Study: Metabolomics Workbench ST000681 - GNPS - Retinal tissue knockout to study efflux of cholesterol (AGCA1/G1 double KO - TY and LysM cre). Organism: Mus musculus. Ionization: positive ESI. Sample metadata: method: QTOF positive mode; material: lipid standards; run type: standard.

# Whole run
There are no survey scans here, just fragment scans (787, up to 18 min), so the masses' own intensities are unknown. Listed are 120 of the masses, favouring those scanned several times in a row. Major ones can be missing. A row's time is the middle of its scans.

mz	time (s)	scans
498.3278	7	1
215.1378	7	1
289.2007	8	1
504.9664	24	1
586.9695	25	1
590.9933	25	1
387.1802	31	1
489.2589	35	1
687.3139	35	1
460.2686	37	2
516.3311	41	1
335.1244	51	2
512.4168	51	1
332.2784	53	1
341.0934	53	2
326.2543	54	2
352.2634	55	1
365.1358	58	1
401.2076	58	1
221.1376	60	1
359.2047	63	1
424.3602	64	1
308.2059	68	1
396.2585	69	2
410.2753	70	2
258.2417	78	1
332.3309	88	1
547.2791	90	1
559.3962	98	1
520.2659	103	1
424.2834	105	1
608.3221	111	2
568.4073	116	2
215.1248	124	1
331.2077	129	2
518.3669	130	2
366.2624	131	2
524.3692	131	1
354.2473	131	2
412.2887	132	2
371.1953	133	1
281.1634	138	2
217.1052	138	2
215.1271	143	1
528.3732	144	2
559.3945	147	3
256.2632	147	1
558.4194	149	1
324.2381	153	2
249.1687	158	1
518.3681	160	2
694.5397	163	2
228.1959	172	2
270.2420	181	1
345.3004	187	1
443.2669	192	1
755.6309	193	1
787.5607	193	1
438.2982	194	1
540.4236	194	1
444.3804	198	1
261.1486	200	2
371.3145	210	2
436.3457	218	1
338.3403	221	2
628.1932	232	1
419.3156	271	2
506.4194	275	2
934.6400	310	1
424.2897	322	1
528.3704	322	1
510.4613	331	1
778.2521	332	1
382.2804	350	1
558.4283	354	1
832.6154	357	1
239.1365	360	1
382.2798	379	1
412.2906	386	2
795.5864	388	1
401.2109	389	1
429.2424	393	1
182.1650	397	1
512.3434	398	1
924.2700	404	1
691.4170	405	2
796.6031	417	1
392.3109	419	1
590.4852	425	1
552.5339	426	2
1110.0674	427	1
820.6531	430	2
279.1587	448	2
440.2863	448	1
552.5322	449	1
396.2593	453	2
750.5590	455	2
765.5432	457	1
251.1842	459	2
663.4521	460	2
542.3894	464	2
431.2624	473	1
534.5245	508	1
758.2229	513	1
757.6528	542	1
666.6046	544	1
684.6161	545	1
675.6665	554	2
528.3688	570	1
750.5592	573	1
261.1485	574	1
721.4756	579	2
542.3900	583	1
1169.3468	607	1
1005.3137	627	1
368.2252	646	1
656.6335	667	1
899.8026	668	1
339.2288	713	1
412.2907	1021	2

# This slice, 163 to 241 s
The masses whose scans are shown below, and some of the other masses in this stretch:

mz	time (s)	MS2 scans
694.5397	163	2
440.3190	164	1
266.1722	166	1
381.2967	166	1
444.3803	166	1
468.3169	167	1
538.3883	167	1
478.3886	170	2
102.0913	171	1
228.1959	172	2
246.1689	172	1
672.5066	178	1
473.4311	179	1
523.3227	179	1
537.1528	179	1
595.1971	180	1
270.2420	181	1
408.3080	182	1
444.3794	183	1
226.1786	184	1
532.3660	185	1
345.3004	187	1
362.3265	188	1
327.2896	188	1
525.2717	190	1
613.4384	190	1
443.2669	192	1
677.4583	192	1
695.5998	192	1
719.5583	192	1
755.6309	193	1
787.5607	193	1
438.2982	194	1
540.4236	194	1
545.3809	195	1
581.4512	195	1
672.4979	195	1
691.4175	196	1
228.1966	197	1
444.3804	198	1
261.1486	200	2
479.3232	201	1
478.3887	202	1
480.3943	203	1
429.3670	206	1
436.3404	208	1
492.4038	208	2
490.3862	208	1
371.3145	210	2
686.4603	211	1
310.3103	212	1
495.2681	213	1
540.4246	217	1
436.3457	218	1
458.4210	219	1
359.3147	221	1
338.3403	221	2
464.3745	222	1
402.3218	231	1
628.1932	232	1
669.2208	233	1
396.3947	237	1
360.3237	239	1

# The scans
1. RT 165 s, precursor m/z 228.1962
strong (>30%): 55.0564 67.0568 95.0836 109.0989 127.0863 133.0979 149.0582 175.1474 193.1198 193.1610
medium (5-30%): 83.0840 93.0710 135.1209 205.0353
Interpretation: No formula scored well. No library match.

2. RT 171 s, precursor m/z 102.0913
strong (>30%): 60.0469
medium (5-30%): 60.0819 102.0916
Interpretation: Best ion formula, uncertain: C5H12NO+.

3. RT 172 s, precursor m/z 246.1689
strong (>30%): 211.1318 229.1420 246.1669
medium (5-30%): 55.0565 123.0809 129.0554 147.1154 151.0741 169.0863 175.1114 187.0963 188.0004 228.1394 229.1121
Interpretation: Mass differences fit NH3 to 229.1420, H2O + NH3 to 211.1318, C3H9N to 187.0963. Ranked ion formulas (unconfirmed): C12H24NO4+ 0.83. Under C12H24NO4+: fragment formulas: 229.1420 C12H21O4+, 211.1318 C12H19O3+, 187.0963 C9H15O4+, 175.1114 C12H15O+, 169.0863 C9H13O3+, 151.0741 C9H11O2+, 147.1154 C11H15+, 129.0554 C6H9O3+, 123.0809 C8H11O+. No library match.

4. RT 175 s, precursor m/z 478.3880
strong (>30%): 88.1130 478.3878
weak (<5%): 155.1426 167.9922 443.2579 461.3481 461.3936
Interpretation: Best ion formula, uncertain: C29H52NO4+. A better scan would help confirm this.
Fragment ions: 88.1130 = C5H14N+; 478.3878 = C29H52NO4+ precursor

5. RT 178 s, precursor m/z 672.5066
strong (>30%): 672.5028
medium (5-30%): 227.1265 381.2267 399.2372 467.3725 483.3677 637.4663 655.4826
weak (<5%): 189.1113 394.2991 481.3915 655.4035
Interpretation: Best ion formula, uncertain: C37H70NO9+.
Fragment ions: 189.1113 = C9H17O4+; 227.1265 = C12H19O4+; 399.2372 = C21H35O7+; 467.3725 = C28H51O5+; 483.3677 = C28H51O6+; 637.4663 = C37H65O8+ (loss of H2O + NH3); 655.4826 = C37H67O9+ (loss of NH3); 672.5028 = C37H70NO9+ precursor

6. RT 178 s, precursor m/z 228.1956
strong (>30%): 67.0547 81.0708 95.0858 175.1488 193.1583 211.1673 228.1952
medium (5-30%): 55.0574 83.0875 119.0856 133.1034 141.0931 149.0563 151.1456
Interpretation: Composition C13H26NO2+; not identified further.
Fragment ions: 67.0547 = C5H7+; 81.0708 = C6H9+; 95.0858 = C7H11+; 119.0856 = C9H11+; 175.1488 = C13H19+ (loss of 2 H2O + NH3); 193.1583 = C13H21O+ (loss of H2O + NH3); 228.1952 = C13H26NO2+ precursor

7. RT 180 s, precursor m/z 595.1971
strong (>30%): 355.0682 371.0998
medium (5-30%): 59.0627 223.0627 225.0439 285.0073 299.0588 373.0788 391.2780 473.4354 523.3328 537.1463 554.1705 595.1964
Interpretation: Likely siloxane background ion.

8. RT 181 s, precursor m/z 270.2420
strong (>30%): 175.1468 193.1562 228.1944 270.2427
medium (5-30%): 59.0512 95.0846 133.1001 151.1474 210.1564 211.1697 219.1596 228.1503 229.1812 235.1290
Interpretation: Mass differences fit C3H6 to 228.1944, C3H9N to 211.1697. No formula scored well. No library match.

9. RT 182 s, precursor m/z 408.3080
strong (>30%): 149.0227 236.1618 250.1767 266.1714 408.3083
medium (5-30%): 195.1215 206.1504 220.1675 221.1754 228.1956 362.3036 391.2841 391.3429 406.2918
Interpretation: Best ion formula, uncertain: C24H42NO4+. A better scan would help confirm this. Some main peaks are unassigned, so the spectrum may be mixed.

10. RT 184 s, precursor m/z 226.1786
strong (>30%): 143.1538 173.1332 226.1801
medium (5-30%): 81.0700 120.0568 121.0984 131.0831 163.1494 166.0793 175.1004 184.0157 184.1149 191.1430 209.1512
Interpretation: Composition C13H24NO2+; not identified further. A better scan would help confirm this.

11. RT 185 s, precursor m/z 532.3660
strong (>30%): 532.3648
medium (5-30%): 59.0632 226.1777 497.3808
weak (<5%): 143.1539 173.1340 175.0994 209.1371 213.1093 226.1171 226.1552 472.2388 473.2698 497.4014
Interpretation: Low-mass fragments fit 143.1539 C8H19N2+. No formula scored well. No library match.

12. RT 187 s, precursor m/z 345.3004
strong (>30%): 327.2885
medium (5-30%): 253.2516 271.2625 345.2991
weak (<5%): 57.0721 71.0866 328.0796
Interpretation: Composition C20H41O4+; not identified further. Class: Glycerolipids.
Fragment ions: 253.2516 = C17H33O+ (loss of C3H8O3); 271.2625 = C17H35O2+ (loss of C3H6O2); 327.2885 = C20H39O3+ (loss of H2O); 345.2991 = C20H41O4+ precursor

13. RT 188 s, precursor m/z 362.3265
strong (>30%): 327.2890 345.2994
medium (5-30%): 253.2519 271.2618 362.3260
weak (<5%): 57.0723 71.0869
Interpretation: Likely the lipid MG 17:0 (C20H40O4, [M+NH4]+).
Fragment ions: 253.2519 = C17H33O+; 271.2618 = C17H35O2+ (loss of C3H9NO2); 327.2890 = C20H39O3+ (loss of H2O + NH3); 345.2994 = C20H41O4+ (loss of NH3); 362.3260 = C20H44NO4+ precursor

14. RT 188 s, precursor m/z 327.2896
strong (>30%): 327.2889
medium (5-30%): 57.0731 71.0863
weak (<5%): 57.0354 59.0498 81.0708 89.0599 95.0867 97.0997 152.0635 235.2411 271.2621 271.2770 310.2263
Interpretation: Composition C20H39O3+; not identified further.

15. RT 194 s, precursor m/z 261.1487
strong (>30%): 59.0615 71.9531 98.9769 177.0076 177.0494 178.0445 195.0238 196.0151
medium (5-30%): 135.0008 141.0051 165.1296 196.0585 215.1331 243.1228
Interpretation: Best ion formula, uncertain: C16H21O3+. A better scan would help confirm this.

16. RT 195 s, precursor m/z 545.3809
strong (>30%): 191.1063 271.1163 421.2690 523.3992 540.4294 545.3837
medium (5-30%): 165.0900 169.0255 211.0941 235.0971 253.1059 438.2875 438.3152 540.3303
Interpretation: Best ion formula, uncertain: C31H54NaO6+. A better scan would help confirm this.

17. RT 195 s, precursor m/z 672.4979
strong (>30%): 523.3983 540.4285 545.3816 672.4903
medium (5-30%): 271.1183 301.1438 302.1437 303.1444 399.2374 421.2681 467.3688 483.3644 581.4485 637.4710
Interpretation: Ranked ion formulas (unconfirmed): C37H71NO7P+ 0.56. Top candidate: [M+H]+ of C37H70NO7P. Under C37H71NO7P+: assigned ions: 467.3688 C28H52O3P+, 421.2681 C21H42O6P+, 301.1438 C18H21O4+. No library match.

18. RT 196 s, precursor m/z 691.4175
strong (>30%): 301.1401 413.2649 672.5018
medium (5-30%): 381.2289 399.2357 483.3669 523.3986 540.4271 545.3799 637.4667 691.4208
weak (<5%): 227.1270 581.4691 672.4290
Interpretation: Best ion formula, uncertain: C40H60NaO8+. A better scan would help confirm this.
Fragment ions: 301.1401 = C16H22NaO4+; 381.2289 = C21H33O6+; 691.4208 = C40H60NaO8+ precursor
Candidates for C40H60O8 [M+Na]+, with the chance of each: 0.10 CCC(C)C(=O)c1c(O)c(CC=C(C)C)c(O)c(C(CCCCC(C)C)c2c(O)c(CC=C(C)C)c(O)c(C(O)C(C)CC)c2O)c1O (in silico); 0.90 something else

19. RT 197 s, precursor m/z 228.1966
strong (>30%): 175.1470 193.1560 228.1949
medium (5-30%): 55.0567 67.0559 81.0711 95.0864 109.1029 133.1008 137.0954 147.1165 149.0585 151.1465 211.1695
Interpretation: Composition C13H26NO2+; not identified further. Class: Fatty Acyls.
Fragment ions: 81.0711 = C6H9+; 95.0864 = C7H11+; 133.1008 = C10H13+; 147.1165 = C11H15+; 175.1470 = C13H19+ (loss of 2 H2O + NH3); 211.1695 = C13H23O2+ (loss of NH3); 228.1949 = C13H26NO2+ precursor

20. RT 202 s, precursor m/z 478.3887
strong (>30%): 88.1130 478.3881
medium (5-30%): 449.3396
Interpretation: Best ion formula, uncertain: C29H52NO4+. Class: Steroids and steroid derivatives.
Fragment ions: 88.1130 = C5H14N+; 478.3881 = C29H52NO4+ precursor

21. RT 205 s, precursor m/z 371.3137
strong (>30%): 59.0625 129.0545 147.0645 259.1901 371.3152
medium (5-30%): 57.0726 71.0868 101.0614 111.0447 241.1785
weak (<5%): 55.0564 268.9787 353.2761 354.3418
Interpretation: Composition C22H43O4+; not identified further. Class: Fatty Acyls.
Fragment ions: 71.0868 = C5H11+; 111.0447 = C6H7O2+; 129.0545 = C6H9O3+; 147.0645 = C6H11O4+; 241.1785 = C14H25O3+; 259.1901 = C14H27O4+; 371.3152 = C22H43O4+ precursor

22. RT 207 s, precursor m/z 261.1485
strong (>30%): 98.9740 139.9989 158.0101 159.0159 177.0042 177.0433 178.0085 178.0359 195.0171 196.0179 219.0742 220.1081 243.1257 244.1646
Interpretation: Best ion formula, uncertain: C16H21O3+. A better scan would help confirm this.

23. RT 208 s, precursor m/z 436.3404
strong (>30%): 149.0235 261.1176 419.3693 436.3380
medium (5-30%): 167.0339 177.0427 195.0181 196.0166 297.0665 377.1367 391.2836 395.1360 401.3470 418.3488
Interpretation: Best ion formula, uncertain: C26H46NO4+. A better scan would help confirm this.

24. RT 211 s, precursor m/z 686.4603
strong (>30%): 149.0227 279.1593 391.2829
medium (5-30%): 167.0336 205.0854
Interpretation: Best ion formula, uncertain: C40H64NO8+. This ion alone may not settle the call.
Fragment ions: 149.0227 = C8H5O3+; 167.0336 = C8H7O4+; 205.0854 = C12H13O3+; 279.1593 = C16H23O4+; 391.2829 = C24H39O4+

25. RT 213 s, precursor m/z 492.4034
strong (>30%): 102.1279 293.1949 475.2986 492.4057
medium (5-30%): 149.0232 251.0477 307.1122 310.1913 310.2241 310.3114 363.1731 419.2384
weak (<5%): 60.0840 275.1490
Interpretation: Best ion formula, uncertain: C30H54NO4+. A better scan would help confirm this.

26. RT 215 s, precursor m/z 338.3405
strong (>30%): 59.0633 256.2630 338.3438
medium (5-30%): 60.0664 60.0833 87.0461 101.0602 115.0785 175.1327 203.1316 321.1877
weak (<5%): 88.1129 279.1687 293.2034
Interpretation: Best ion formula, uncertain: C22H44NO+. Possibly formed in the source.

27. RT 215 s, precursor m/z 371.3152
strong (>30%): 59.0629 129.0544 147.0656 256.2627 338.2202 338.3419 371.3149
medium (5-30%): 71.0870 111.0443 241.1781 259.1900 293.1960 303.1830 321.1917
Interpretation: Composition C22H43O4+; not identified further.

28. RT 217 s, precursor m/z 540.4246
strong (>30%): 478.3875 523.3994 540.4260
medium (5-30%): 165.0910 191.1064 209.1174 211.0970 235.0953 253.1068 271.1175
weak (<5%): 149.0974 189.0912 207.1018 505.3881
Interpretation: Best ion formula, uncertain: C31H58NO6+.
Fragment ions: 165.0910 = C10H13O2+; 191.1064 = C12H15O2+; 207.1018 = C12H15O3+; 209.1174 = C12H17O3+; 211.0970 = C11H15O4+; 235.0953 = C13H15O4+; 253.1068 = C13H17O5+; 271.1175 = C13H19O6+; 478.3875 = C29H52NO4+ (loss of C2H6O2); 523.3994 = C31H55O6+ (loss of NH3); 540.4260 = C31H58NO6+ precursor

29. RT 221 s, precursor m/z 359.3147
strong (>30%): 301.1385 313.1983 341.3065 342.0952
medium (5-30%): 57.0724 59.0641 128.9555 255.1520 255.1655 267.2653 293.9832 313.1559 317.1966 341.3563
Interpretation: Composition C21H43O4+; not identified further. A better scan would help confirm this.

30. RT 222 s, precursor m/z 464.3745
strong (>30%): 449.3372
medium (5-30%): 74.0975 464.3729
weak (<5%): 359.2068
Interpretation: Best ion formula, uncertain: C28H50NO4+. A better scan would help confirm this. Some main peaks are unassigned, so the spectrum may be mixed.

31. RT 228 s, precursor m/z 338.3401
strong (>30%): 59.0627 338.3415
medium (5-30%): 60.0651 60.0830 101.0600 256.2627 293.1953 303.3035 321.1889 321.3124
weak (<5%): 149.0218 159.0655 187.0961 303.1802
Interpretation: Best ion formula, uncertain: C22H44NO+. A better scan would help confirm this.

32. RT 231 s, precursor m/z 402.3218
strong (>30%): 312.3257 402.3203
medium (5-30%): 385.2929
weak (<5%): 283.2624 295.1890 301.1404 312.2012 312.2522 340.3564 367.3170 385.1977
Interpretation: Best ion formula, uncertain: C22H44NO5+.
Fragment ions: 312.3257 = C20H42NO+ (loss of C2H2O4); 385.2929 = C22H41O5+ (loss of NH3); 402.3203 = C22H44NO5+ precursor

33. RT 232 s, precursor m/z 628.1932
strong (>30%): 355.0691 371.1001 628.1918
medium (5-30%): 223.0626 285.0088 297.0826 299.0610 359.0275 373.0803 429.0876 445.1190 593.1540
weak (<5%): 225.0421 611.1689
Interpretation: Likely siloxane background ion.

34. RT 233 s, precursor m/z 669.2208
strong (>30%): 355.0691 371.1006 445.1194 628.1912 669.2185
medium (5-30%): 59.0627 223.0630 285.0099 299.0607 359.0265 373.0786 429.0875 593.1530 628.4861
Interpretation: Likely siloxane background ion.

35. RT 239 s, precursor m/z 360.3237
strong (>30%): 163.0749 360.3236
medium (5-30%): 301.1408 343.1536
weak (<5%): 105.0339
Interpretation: Best ion formula, uncertain: C22H43NNaO+. A better scan would help confirm this.

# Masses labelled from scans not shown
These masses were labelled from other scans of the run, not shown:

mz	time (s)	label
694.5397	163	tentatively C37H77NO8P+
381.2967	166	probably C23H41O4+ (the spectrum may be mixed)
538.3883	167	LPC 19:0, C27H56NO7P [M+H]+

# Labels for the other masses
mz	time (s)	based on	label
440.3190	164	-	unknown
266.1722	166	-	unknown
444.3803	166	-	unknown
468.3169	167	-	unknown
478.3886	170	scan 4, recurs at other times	tentatively C29H52NO4+ (perhaps background, or a peak's tail)
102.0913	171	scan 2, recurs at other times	tentatively C5H12NO+ (perhaps background, or a peak's tail)
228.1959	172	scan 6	C13H26NO2+
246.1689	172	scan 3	unknown
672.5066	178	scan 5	tentatively C37H70NO9+
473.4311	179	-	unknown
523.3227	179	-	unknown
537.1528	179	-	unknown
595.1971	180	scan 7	probably a siloxane background ion
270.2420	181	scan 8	unknown
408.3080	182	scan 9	tentatively C24H42NO4+ (the spectrum may be mixed)
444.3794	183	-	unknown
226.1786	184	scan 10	probably C13H24NO2+
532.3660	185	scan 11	unknown
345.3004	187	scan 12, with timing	probably [M+H]+ of the molecule that gives 362.3265 (likely MG 17:0)
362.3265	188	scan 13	likely MG 17:0, C20H40O4 [M+NH4]+
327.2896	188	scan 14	probably C20H39O3+
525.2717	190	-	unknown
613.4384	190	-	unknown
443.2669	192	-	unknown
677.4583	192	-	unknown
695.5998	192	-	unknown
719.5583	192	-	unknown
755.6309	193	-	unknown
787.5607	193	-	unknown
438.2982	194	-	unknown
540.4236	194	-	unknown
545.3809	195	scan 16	tentatively C31H54NaO6+
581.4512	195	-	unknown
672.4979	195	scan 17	unknown
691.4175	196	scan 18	tentatively C40H60NaO8+
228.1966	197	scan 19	C13H26NO2+
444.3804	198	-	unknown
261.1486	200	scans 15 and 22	tentatively C16H21O3+
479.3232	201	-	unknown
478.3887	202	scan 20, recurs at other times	tentatively C29H52NO4+ (perhaps background, or a peak's tail)
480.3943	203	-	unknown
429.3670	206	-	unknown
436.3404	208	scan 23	tentatively C26H46NO4+
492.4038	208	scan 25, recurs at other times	tentatively C30H54NO4+ (perhaps background, or a peak's tail)
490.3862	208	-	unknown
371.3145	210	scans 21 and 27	C22H43O4+
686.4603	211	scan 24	tentatively C40H64NO8+
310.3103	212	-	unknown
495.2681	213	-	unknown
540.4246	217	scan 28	tentatively C31H58NO6+
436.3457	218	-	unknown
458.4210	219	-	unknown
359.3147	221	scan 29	probably C21H43O4+
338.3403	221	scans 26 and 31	tentatively C22H44NO+
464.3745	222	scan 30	tentatively C28H50NO4+ (the spectrum may be mixed)
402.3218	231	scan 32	tentatively C22H44NO5+
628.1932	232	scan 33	probably a siloxane background ion
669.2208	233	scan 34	probably a siloxane background ion
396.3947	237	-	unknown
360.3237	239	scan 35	tentatively C22H43NNaO+

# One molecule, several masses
- At 188 s, 2 masses probably come from one molecule, likely MG 17:0 (C20H40O4): 362.3265 [M+NH4]+ and 345.3004 [M+H]+.